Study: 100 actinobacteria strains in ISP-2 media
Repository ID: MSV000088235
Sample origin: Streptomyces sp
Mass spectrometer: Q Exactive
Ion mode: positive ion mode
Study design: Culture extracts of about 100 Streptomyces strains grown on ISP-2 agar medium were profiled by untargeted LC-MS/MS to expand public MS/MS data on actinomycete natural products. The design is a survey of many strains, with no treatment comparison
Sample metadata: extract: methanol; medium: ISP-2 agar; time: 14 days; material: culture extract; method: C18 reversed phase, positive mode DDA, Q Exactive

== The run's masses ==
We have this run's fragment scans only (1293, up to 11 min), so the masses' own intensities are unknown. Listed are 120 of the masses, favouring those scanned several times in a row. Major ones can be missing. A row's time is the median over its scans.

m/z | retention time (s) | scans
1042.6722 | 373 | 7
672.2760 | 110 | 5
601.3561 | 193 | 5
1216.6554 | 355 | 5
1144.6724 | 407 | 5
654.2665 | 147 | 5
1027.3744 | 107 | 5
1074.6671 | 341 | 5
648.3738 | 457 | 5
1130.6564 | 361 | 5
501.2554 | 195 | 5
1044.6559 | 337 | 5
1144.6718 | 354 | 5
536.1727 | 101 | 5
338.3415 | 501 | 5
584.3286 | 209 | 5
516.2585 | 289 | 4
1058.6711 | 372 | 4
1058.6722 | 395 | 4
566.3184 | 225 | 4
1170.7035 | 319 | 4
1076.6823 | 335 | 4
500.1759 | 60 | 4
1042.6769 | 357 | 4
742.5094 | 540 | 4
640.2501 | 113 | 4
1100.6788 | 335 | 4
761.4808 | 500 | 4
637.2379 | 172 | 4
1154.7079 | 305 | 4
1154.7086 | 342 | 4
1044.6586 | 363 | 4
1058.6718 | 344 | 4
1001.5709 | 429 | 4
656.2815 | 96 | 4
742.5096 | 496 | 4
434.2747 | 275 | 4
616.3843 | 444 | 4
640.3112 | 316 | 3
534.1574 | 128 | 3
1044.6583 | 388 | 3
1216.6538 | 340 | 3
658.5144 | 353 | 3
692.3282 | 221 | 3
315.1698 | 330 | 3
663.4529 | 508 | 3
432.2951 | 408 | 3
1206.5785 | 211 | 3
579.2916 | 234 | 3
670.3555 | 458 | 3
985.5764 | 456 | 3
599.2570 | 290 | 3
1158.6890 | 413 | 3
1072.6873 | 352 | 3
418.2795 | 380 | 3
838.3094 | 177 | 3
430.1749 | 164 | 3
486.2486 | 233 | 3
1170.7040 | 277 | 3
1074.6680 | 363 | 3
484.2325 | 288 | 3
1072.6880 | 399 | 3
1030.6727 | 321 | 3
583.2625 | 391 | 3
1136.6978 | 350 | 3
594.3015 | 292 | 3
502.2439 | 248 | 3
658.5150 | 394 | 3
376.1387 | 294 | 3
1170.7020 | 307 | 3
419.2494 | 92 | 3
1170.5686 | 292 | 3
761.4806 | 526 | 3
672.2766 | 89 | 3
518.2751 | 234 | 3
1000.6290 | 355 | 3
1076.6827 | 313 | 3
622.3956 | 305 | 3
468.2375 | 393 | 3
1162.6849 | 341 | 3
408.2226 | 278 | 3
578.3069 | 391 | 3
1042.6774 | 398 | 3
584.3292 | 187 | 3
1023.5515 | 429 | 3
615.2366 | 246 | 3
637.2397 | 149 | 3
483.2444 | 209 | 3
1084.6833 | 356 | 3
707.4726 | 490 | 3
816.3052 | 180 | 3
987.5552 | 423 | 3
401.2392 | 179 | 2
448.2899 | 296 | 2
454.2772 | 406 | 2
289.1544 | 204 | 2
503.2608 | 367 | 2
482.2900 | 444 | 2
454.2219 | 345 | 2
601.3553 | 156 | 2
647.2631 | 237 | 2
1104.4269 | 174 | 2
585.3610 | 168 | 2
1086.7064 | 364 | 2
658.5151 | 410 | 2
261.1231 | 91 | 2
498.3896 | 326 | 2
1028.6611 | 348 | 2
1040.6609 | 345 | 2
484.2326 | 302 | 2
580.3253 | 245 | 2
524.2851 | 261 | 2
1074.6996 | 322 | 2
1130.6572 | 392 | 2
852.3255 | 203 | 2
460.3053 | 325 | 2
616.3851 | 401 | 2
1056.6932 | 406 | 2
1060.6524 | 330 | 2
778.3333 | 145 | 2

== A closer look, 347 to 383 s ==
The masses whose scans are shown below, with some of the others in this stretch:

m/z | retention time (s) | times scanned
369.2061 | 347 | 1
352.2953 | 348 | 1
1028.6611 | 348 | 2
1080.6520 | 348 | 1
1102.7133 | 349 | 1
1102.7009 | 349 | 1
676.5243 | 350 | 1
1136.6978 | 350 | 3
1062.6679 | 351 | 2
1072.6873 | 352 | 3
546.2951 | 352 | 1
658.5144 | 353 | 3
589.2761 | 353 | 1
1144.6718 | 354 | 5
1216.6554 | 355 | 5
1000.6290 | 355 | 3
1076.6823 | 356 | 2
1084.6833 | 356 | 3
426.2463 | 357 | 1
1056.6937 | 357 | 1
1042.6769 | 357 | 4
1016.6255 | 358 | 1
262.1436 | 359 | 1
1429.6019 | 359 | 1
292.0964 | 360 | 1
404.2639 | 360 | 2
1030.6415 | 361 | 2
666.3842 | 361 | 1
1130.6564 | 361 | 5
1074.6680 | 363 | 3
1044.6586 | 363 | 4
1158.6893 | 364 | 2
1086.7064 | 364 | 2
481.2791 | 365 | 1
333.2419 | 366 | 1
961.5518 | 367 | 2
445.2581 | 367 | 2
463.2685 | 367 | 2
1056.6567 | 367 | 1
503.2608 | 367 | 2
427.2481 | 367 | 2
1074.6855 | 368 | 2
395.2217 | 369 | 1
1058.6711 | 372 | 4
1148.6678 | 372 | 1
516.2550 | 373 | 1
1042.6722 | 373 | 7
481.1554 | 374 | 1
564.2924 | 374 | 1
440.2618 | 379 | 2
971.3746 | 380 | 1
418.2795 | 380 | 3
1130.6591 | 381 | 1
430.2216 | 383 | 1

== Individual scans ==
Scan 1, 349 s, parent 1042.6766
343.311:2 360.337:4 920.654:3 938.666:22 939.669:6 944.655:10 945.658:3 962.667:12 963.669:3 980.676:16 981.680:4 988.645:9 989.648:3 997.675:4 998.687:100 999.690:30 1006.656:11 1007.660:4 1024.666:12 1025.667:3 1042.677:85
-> Ion C54H96N3O16+, likely [M+H]+ of C54H95N3O16; structure open. Confidence 0.93. Class: Macrolides and analogues.
Fragment ions: m/z 938.666 C51H92N3O12+ | m/z 944.655 C53H90N3O11+ | m/z 962.667 C53H92N3O12+ (CH4O4 lost) | m/z 980.676 C53H94N3O13+ (CH2O3 lost) | m/z 988.645 C54H90N3O13+ (3 H2O lost) | m/z 998.687 C53H96N3O14+ (CO2 lost) | m/z 1006.656 C54H92N3O14+ (2 H2O lost) | m/z 1024.666 C54H94N3O15+ (H2O lost) | m/z 1042.677 C54H96N3O16+ (precursor)

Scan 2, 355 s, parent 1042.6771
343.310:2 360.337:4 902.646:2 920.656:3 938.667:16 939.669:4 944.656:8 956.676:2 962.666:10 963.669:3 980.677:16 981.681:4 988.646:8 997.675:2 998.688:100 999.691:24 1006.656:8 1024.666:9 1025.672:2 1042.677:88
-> Ion C54H96N3O16+, likely [M+H]+ of C54H95N3O16; structure open. Confidence 0.93. Class: Macrolides and analogues.
Fragment ions: m/z 938.667 C51H92N3O12+ | m/z 944.656 C53H90N3O11+ | m/z 962.666 C53H92N3O12+ (CH4O4 lost) | m/z 980.677 C53H94N3O13+ (CH2O3 lost) | m/z 988.646 C54H90N3O13+ (3 H2O lost) | m/z 998.688 C53H96N3O14+ (CO2 lost) | m/z 1006.656 C54H92N3O14+ (2 H2O lost) | m/z 1024.666 C54H94N3O15+ (H2O lost) | m/z 1042.677 C54H96N3O16+ (precursor)

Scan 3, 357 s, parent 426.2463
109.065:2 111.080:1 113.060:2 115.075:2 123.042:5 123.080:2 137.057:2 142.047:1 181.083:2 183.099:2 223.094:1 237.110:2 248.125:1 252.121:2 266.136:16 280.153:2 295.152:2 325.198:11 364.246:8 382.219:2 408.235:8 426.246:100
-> The ion is C20H37NNaO7+. Confidence 0.91.
Fragment ions: m/z 109.065 C7H9O+ | m/z 111.080 C7H11O+ | m/z 113.060 C6H9O2+ | m/z 115.075 C6H11O2+ | m/z 123.042 C5H8NaO2+ | m/z 123.080 C8H11O+ | m/z 137.057 C6H10NaO2+ | m/z 142.047 C4H9NNaO3+ | m/z 181.083 C8H14NaO3+ | m/z 183.099 C8H16NaO3+ | m/z 223.094 C10H16NaO4+ | m/z 237.110 C11H18NaO4+ | m/z 248.125 C12H19NNaO3+ | m/z 252.121 C11H19NNaO4+ | m/z 266.136 C12H21NNaO4+ | m/z 280.153 C13H23NNaO4+ | m/z 295.152 C14H24NaO5+ | m/z 325.198 C16H30NaO5+ | m/z 364.246 C19H35NNaO4+ (CH2O3 lost) | m/z 382.219 C18H33NNaO6+ (C2H4O lost) | m/z 408.235 C20H35NNaO6+ (H2O lost) | m/z 426.246 C20H37NNaO7+ (precursor)

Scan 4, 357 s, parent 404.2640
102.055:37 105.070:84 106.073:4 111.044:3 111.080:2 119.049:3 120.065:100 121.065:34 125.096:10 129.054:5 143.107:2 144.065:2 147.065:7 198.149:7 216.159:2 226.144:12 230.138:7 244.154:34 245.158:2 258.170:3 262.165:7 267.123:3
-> Ion C20H38NO7+, likely [M+H]+ of C20H37NO7; structure open. Confidence 0.99.
Fragment ions: m/z 102.055 C4H8NO2+ | m/z 105.070 C8H9+ | m/z 120.065 C4H10NO3+ | m/z 121.065 C8H9O+ | m/z 125.096 C8H13O+ | m/z 129.054 C6H9O3+ | m/z 147.065 C6H11O4+ | m/z 198.149 C11H20NO2+ | m/z 226.144 C12H20NO3+ | m/z 230.138 C11H20NO4+ | m/z 244.154 C12H22NO4+ | m/z 262.165 C12H24NO5+

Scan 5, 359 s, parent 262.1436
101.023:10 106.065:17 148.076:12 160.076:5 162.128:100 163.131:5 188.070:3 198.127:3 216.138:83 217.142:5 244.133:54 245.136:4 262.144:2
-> Ion C15H20NO3+, likely [M+H]+ of C15H19NO3; structure open. Confidence 0.98.
Fragment ions: m/z 101.023 C4H5O3+ | m/z 106.065 C7H8N+ | m/z 148.076 C9H10NO+ | m/z 160.076 C10H10NO+ | m/z 162.128 C11H16N+ | m/z 216.138 C14H18NO+ (CH2O2 lost) | m/z 244.133 C15H18NO2+ (H2O lost) | m/z 262.144 C15H20NO3+ (precursor)

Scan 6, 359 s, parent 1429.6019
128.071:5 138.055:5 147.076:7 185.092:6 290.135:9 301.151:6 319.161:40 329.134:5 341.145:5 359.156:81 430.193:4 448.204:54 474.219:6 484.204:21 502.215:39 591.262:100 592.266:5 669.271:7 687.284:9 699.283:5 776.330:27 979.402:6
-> By mass alone: 147.076 C5H11N2O3+, 138.055 C7H8NO2+.

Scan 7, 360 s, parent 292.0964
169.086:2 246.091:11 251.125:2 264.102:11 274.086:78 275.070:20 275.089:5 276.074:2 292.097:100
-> Ion C18H14NO3+, likely [M+H]+ of C18H13NO3; structure open. Confidence 0.84.
Fragment ions: m/z 246.091 C17H12NO+ (CH2O2 lost) | m/z 264.102 C17H14NO2+ (CO lost) | m/z 274.086 C18H12NO2+ (H2O lost) | m/z 275.070 C18H11O3+ (NH3 lost) | m/z 292.097 C18H14NO3+ (precursor)

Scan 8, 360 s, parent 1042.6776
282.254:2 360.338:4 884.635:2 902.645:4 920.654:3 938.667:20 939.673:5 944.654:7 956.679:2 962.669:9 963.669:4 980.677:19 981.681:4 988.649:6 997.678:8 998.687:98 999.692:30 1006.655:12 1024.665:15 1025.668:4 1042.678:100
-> Ion C54H96N3O16+, likely [M+H]+ of C54H95N3O16; structure open. Confidence 0.92.
Fragment ions: m/z 938.667 C51H92N3O12+ | m/z 962.669 C53H92N3O12+ (CH4O4 lost) | m/z 980.677 C53H94N3O13+ (CH2O3 lost) | m/z 988.649 C54H90N3O13+ (3 H2O lost) | m/z 998.687 C53H96N3O14+ (CO2 lost) | m/z 1006.655 C54H92N3O14+ (2 H2O lost) | m/z 1024.665 C54H94N3O15+ (H2O lost) | m/z 1042.678 C54H96N3O16+ (precursor)

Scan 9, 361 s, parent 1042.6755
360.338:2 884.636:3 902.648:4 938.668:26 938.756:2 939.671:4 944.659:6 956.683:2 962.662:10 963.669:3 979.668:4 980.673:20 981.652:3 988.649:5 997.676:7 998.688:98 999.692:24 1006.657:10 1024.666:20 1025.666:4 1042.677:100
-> Ion C54H96N3O16+, likely [M+H]+ of C54H95N3O16; structure open. Confidence 0.92. Class: Macrolides and analogues.
Fragment ions: m/z 902.648 C51H88N3O10+ | m/z 938.668 C51H92N3O12+ | m/z 944.659 C53H90N3O11+ | m/z 988.649 C54H90N3O13+ (3 H2O lost) | m/z 998.688 C53H96N3O14+ (CO2 lost) | m/z 1006.657 C54H92N3O14+ (2 H2O lost) | m/z 1024.666 C54H94N3O15+ (H2O lost) | m/z 1042.677 C54H96N3O16+ (precursor)

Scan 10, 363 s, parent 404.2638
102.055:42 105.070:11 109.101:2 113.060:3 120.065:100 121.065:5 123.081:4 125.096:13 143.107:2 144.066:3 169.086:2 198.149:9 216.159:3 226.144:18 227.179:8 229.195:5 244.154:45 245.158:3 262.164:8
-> Ion C20H38NO7+, likely [M+H]+ of C20H37NO7; structure open. Confidence 0.99.
Fragment ions: m/z 102.055 C4H8NO2+ | m/z 105.070 C8H9+ | m/z 120.065 C4H10NO3+ | m/z 121.065 C8H9O+ | m/z 125.096 C8H13O+ | m/z 198.149 C11H20NO2+ | m/z 226.144 C12H20NO3+ | m/z 227.179 C17H23+ | m/z 229.195 C17H25+ | m/z 244.154 C12H22NO4+ | m/z 262.164 C12H24NO5+

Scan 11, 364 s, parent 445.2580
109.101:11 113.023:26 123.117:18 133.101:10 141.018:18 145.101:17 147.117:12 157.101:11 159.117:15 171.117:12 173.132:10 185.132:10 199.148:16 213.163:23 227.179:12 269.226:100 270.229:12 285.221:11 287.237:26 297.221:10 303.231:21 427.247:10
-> The ion is C26H37O6+. Confidence 0.94.
Fragment ions: m/z 109.101 C8H13+ | m/z 113.023 C5H5O3+ | m/z 123.117 C9H15+ | m/z 133.101 C10H13+ | m/z 141.018 C6H5O4+ | m/z 145.101 C11H13+ | m/z 147.117 C11H15+ | m/z 157.101 C12H13+ | m/z 159.117 C12H15+ | m/z 171.117 C13H15+ | m/z 173.132 C13H17+ | m/z 185.132 C14H17+ | m/z 199.148 C15H19+ | m/z 213.163 C16H21+ | m/z 227.179 C17H23+ | m/z 269.226 C20H29+ | m/z 285.221 C20H29O+ | m/z 287.237 C20H31O+ | m/z 297.221 C21H29O+ | m/z 303.231 C20H31O2+ | m/z 427.247 C26H35O5+ (H2O lost)

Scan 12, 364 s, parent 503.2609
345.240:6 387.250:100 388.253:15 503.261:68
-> Ion C26H40NaO8+, likely [M+Na]+ of C26H40O8; structure open. Confidence 0.95.
Fragment ions: m/z 345.240 C20H34NaO3+ | m/z 387.250 C22H36NaO4+ | m/z 503.261 C26H40NaO8+ (precursor)

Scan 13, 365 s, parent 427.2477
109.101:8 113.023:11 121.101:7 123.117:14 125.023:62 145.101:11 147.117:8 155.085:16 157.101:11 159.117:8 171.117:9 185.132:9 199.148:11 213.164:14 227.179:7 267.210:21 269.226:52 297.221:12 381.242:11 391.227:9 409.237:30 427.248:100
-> The ion is C26H35O5+. Confidence 1.00.
Fragment ions: m/z 109.101 C8H13+ | m/z 113.023 C5H5O3+ | m/z 121.101 C9H13+ | m/z 123.117 C9H15+ | m/z 125.023 C6H5O3+ | m/z 145.101 C11H13+ | m/z 147.117 C11H15+ | m/z 155.085 C12H11+ | m/z 157.101 C12H13+ | m/z 159.117 C12H15+ | m/z 171.117 C13H15+ | m/z 185.132 C14H17+ | m/z 199.148 C15H19+ | m/z 213.164 C16H21+ | m/z 227.179 C17H23+ | m/z 267.210 C20H27+ | m/z 269.226 C20H29+ | m/z 297.221 C21H29O+ | m/z 381.242 C25H33O3+ (CH2O2 lost) | m/z 391.227 C26H31O3+ (2 H2O lost) | m/z 409.237 C26H33O4+ (H2O lost) | m/z 427.248 C26H35O5+ (precursor)

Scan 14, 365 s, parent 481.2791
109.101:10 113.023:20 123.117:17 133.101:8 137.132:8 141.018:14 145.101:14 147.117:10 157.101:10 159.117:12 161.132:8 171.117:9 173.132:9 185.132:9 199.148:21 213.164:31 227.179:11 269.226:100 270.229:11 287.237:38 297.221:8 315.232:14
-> Comes out with scan 12, and the two masses fit one molecule, C26H40O8, as [M+Na]+ there and [M+H]+ here. The ion is then C26H41O8+.
Fragment ions: m/z 109.101 C8H13+ | m/z 113.023 C5H5O3+ | m/z 123.117 C9H15+ | m/z 133.101 C10H13+ | m/z 137.132 C10H17+ | m/z 141.018 C6H5O4+ | m/z 145.101 C11H13+ | m/z 147.117 C11H15+ | m/z 157.101 C12H13+ | m/z 159.117 C12H15+ | m/z 161.132 C12H17+ | m/z 171.117 C13H15+ | m/z 173.132 C13H17+ | m/z 185.132 C14H17+ | m/z 199.148 C15H19+ | m/z 213.164 C16H21+ | m/z 227.179 C17H23+ | m/z 269.226 C20H29+ | m/z 287.237 C20H31O+ | m/z 297.221 C21H29O+ | m/z 315.232 C21H31O2+

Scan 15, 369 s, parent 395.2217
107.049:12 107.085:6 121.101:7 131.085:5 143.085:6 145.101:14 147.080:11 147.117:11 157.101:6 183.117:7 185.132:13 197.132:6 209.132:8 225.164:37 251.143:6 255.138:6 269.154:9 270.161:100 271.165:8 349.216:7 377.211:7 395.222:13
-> The ion is C25H31O4+. Confidence 0.96.
Fragment ions: m/z 107.049 C7H7O+ | m/z 107.085 C8H11+ | m/z 121.101 C9H13+ | m/z 131.085 C10H11+ | m/z 143.085 C11H11+ | m/z 145.101 C11H13+ | m/z 147.080 C10H11O+ | m/z 147.117 C11H15+ | m/z 157.101 C12H13+ | m/z 183.117 C14H15+ | m/z 185.132 C14H17+ | m/z 197.132 C15H17+ | m/z 209.132 C16H17+ | m/z 225.164 C17H21+ | m/z 251.143 C18H19O+ | m/z 255.138 C17H19O2+ | m/z 269.154 C18H21O2+ | m/z 270.161 C18H22O2+• | m/z 349.216 C24H29O2+ (CH2O2 lost) | m/z 377.211 C25H29O3+ (H2O lost) | m/z 395.222 C25H31O4+ (precursor)

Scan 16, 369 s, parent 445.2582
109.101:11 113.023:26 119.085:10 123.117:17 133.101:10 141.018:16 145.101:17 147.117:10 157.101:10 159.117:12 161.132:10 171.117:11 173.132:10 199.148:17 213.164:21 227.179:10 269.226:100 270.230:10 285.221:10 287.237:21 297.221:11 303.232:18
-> The ion is C26H37O6+. Confidence 0.94.
Fragment ions: m/z 109.101 C8H13+ | m/z 113.023 C5H5O3+ | m/z 119.085 C9H11+ | m/z 123.117 C9H15+ | m/z 133.101 C10H13+ | m/z 141.018 C6H5O4+ | m/z 145.101 C11H13+ | m/z 147.117 C11H15+ | m/z 157.101 C12H13+ | m/z 159.117 C12H15+ | m/z 161.132 C12H17+ | m/z 171.117 C13H15+ | m/z 173.132 C13H17+ | m/z 199.148 C15H19+ | m/z 213.164 C16H21+ | m/z 227.179 C17H23+ | m/z 269.226 C20H29+ | m/z 285.221 C20H29O+ | m/z 287.237 C20H31O+ | m/z 297.221 C21H29O+ | m/z 303.232 C20H31O2+

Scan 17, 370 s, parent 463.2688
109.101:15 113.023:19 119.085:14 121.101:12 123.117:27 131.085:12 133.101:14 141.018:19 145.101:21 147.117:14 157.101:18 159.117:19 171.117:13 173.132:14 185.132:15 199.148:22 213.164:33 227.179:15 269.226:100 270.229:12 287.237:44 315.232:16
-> The ion is C26H39O7+. Another ion of the same compound would help confirm this. Confidence 0.92.
Fragment ions: m/z 109.101 C8H13+ | m/z 113.023 C5H5O3+ | m/z 119.085 C9H11+ | m/z 121.101 C9H13+ | m/z 123.117 C9H15+ | m/z 131.085 C10H11+ | m/z 133.101 C10H13+ | m/z 141.018 C6H5O4+ | m/z 145.101 C11H13+ | m/z 147.117 C11H15+ | m/z 157.101 C12H13+ | m/z 159.117 C12H15+ | m/z 171.117 C13H15+ | m/z 173.132 C13H17+ | m/z 185.132 C14H17+ | m/z 199.148 C15H19+ | m/z 213.164 C16H21+ | m/z 227.179 C17H23+ | m/z 269.226 C20H29+ | m/z 287.237 C20H31O+ | m/z 315.232 C21H31O2+

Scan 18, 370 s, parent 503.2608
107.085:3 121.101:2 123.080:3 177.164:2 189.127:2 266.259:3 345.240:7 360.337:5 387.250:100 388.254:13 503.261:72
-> Ion C26H40NaO8+, likely [M+Na]+ of C26H40O8; structure open. Confidence 0.93.
Fragment ions: m/z 345.240 C20H34NaO3+ | m/z 387.250 C22H36NaO4+ | m/z 503.261 C26H40NaO8+ (precursor)

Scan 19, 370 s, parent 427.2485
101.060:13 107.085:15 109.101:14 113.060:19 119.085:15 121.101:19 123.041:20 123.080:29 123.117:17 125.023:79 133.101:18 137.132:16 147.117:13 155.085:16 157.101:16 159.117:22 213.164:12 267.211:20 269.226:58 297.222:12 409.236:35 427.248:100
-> The ion is C26H35O5+. Confidence 1.00.
Fragment ions: m/z 101.060 C5H9O2+ | m/z 107.085 C8H11+ | m/z 109.101 C8H13+ | m/z 113.060 C6H9O2+ | m/z 119.085 C9H11+ | m/z 121.101 C9H13+ | m/z 123.080 C8H11O+ | m/z 123.117 C9H15+ | m/z 125.023 C6H5O3+ | m/z 133.101 C10H13+ | m/z 137.132 C10H17+ | m/z 147.117 C11H15+ | m/z 155.085 C12H11+ | m/z 157.101 C12H13+ | m/z 159.117 C12H15+ | m/z 213.164 C16H21+ | m/z 267.211 C20H27+ | m/z 269.226 C20H29+ | m/z 297.222 C21H29O+ | m/z 409.236 C26H33O4+ (H2O lost) | m/z 427.248 C26H35O5+ (precursor)

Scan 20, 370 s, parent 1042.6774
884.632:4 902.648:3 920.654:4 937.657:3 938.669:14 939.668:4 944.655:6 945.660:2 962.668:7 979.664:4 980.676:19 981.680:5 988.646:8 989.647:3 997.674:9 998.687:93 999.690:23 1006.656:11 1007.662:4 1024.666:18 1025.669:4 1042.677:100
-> Ion C54H96N3O16+, likely [M+H]+ of C54H95N3O16; structure open. Confidence 0.93. Class: Macrolides and analogues.
Fragment ions: m/z 920.654 C51H90N3O11+ | m/z 938.669 C51H92N3O12+ | m/z 944.655 C53H90N3O11+ | m/z 962.668 C53H92N3O12+ (CH4O4 lost) | m/z 980.676 C53H94N3O13+ (CH2O3 lost) | m/z 988.646 C54H90N3O13+ (3 H2O lost) | m/z 998.687 C53H96N3O14+ (CO2 lost) | m/z 1006.656 C54H92N3O14+ (2 H2O lost) | m/z 1024.666 C54H94N3O15+ (H2O lost) | m/z 1042.677 C54H96N3O16+ (precursor)

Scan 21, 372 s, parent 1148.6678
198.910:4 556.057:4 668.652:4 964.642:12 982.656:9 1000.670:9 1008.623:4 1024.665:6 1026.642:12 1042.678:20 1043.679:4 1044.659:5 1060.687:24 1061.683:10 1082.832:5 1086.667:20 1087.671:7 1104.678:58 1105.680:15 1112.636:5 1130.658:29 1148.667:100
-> Neutral losses: H2O to 1130.658, CO2 to 1104.678.

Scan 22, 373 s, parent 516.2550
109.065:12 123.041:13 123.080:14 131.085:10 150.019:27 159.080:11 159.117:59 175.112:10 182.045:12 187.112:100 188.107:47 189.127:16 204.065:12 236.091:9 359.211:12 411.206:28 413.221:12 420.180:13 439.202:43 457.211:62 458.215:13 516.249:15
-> By mass alone: 159.117 C12H15+, 131.085 C10H11+, 123.080 C8H11O+, 109.065 C7H9O+.

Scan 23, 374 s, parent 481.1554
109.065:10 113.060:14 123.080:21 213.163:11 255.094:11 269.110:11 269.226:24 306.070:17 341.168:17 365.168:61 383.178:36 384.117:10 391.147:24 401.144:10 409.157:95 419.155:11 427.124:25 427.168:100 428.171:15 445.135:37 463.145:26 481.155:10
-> Neutral losses: H2O to 463.145, 2 H2O to 445.135, 3 H2O to 427.124, H3PO4 to 383.178. By mass alone: 123.080 C8H11O+, 113.060 C6H9O2+, 109.065 C7H9O+. Formula candidates: C23H30ClN2O5S+ 0.17.

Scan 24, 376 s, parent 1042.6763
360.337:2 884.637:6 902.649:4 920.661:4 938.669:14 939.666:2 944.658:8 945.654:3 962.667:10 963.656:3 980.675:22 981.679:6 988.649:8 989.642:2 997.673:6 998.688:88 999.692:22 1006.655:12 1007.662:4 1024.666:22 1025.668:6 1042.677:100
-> Ion C54H96N3O16+, likely [M+H]+ of C54H95N3O16; structure open. Confidence 0.93. Class: Macrolides and analogues.
Fragment ions: m/z 884.637 C51H86N3O9+ | m/z 938.669 C51H92N3O12+ | m/z 944.658 C53H90N3O11+ | m/z 962.667 C53H92N3O12+ (CH4O4 lost) | m/z 988.649 C54H90N3O13+ (3 H2O lost) | m/z 998.688 C53H96N3O14+ (CO2 lost) | m/z 1006.655 C54H92N3O14+ (2 H2O lost) | m/z 1024.666 C54H94N3O15+ (H2O lost) | m/z 1042.677 C54H96N3O16+ (precursor)

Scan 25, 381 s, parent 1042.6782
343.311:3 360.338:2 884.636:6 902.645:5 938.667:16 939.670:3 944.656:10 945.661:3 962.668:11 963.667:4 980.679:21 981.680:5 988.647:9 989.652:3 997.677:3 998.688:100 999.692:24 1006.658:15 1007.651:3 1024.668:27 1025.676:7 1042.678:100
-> Ion C54H96N3O16+, likely [M+H]+ of C54H95N3O16; structure open. Confidence 0.93. Class: Macrolides and analogues.
Fragment ions: m/z 884.636 C51H86N3O9+ | m/z 902.645 C51H88N3O10+ | m/z 938.667 C51H92N3O12+ | m/z 944.656 C53H90N3O11+ | m/z 962.668 C53H92N3O12+ (CH4O4 lost) | m/z 980.679 C53H94N3O13+ (CH2O3 lost) | m/z 988.647 C54H90N3O13+ (3 H2O lost) | m/z 998.688 C53H96N3O14+ (CO2 lost) | m/z 1006.658 C54H92N3O14+ (2 H2O lost) | m/z 1024.668 C54H94N3O15+ (H2O lost) | m/z 1042.678 C54H96N3O16+ (precursor)

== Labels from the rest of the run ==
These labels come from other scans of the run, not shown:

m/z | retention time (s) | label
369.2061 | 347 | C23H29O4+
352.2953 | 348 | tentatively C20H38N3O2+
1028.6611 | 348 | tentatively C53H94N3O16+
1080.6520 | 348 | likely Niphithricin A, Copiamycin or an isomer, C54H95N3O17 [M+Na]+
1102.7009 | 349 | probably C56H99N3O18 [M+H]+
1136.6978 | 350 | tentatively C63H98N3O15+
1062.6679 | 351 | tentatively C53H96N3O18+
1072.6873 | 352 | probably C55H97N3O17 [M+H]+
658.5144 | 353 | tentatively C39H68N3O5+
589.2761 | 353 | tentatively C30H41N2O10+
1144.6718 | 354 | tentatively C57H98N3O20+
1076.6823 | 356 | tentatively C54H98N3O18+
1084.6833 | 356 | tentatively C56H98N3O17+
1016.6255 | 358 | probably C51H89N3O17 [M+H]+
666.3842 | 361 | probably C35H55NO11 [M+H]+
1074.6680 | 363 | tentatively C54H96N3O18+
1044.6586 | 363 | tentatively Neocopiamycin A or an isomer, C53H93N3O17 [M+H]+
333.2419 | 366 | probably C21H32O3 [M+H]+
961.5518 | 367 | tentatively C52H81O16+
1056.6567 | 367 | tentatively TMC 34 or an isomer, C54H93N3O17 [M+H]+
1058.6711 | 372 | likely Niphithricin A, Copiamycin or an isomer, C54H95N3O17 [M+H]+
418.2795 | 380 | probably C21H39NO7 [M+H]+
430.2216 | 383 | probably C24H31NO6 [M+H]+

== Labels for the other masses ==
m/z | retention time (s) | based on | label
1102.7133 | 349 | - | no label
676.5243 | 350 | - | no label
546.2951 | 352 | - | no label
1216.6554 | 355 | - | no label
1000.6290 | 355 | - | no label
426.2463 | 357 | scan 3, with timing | probably [M+Na]+ of the molecule that gives 404.2639 (C20H37NO7)
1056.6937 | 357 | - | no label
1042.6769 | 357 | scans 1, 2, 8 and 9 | probably C54H95N3O16 [M+H]+
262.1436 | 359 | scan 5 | probably C15H19NO3 [M+H]+
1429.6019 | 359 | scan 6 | no label
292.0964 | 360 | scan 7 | probably C18H13NO3 [M+H]+
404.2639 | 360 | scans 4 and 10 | probably C20H37NO7 [M+H]+
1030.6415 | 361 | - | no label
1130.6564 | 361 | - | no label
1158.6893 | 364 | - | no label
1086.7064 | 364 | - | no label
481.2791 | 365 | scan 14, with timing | probably [M+H]+ of the molecule that gives 503.2608 (C26H40O8)
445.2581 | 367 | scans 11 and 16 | C26H37O6+
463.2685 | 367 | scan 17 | probably C26H39O7+
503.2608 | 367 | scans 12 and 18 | probably C26H40O8 [M+Na]+
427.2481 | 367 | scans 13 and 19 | C26H35O5+
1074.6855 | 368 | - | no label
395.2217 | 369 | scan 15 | C25H31O4+
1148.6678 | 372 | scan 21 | no label
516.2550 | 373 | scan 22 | no label
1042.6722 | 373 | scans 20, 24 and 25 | probably C54H95N3O16 [M+H]+
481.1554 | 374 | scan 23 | no label
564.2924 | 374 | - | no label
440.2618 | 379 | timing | probably [M+Na]+ of the molecule that gives 418.2795 (C21H39NO7)
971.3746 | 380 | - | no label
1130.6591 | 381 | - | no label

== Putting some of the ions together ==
- At 360 s, 2 masses probably come from one molecule, C20H37NO7: 404.2639 [M+H]+ and 426.2463 [M+Na]+.
- At 367 s, 2 masses probably come from one molecule, C26H40O8: 503.2608 [M+Na]+ and 481.2791 [M+H]+.
- At 380 s, 2 masses probably come from one molecule, C21H39NO7: 418.2795 [M+H]+ and 440.2618 [M+Na]+.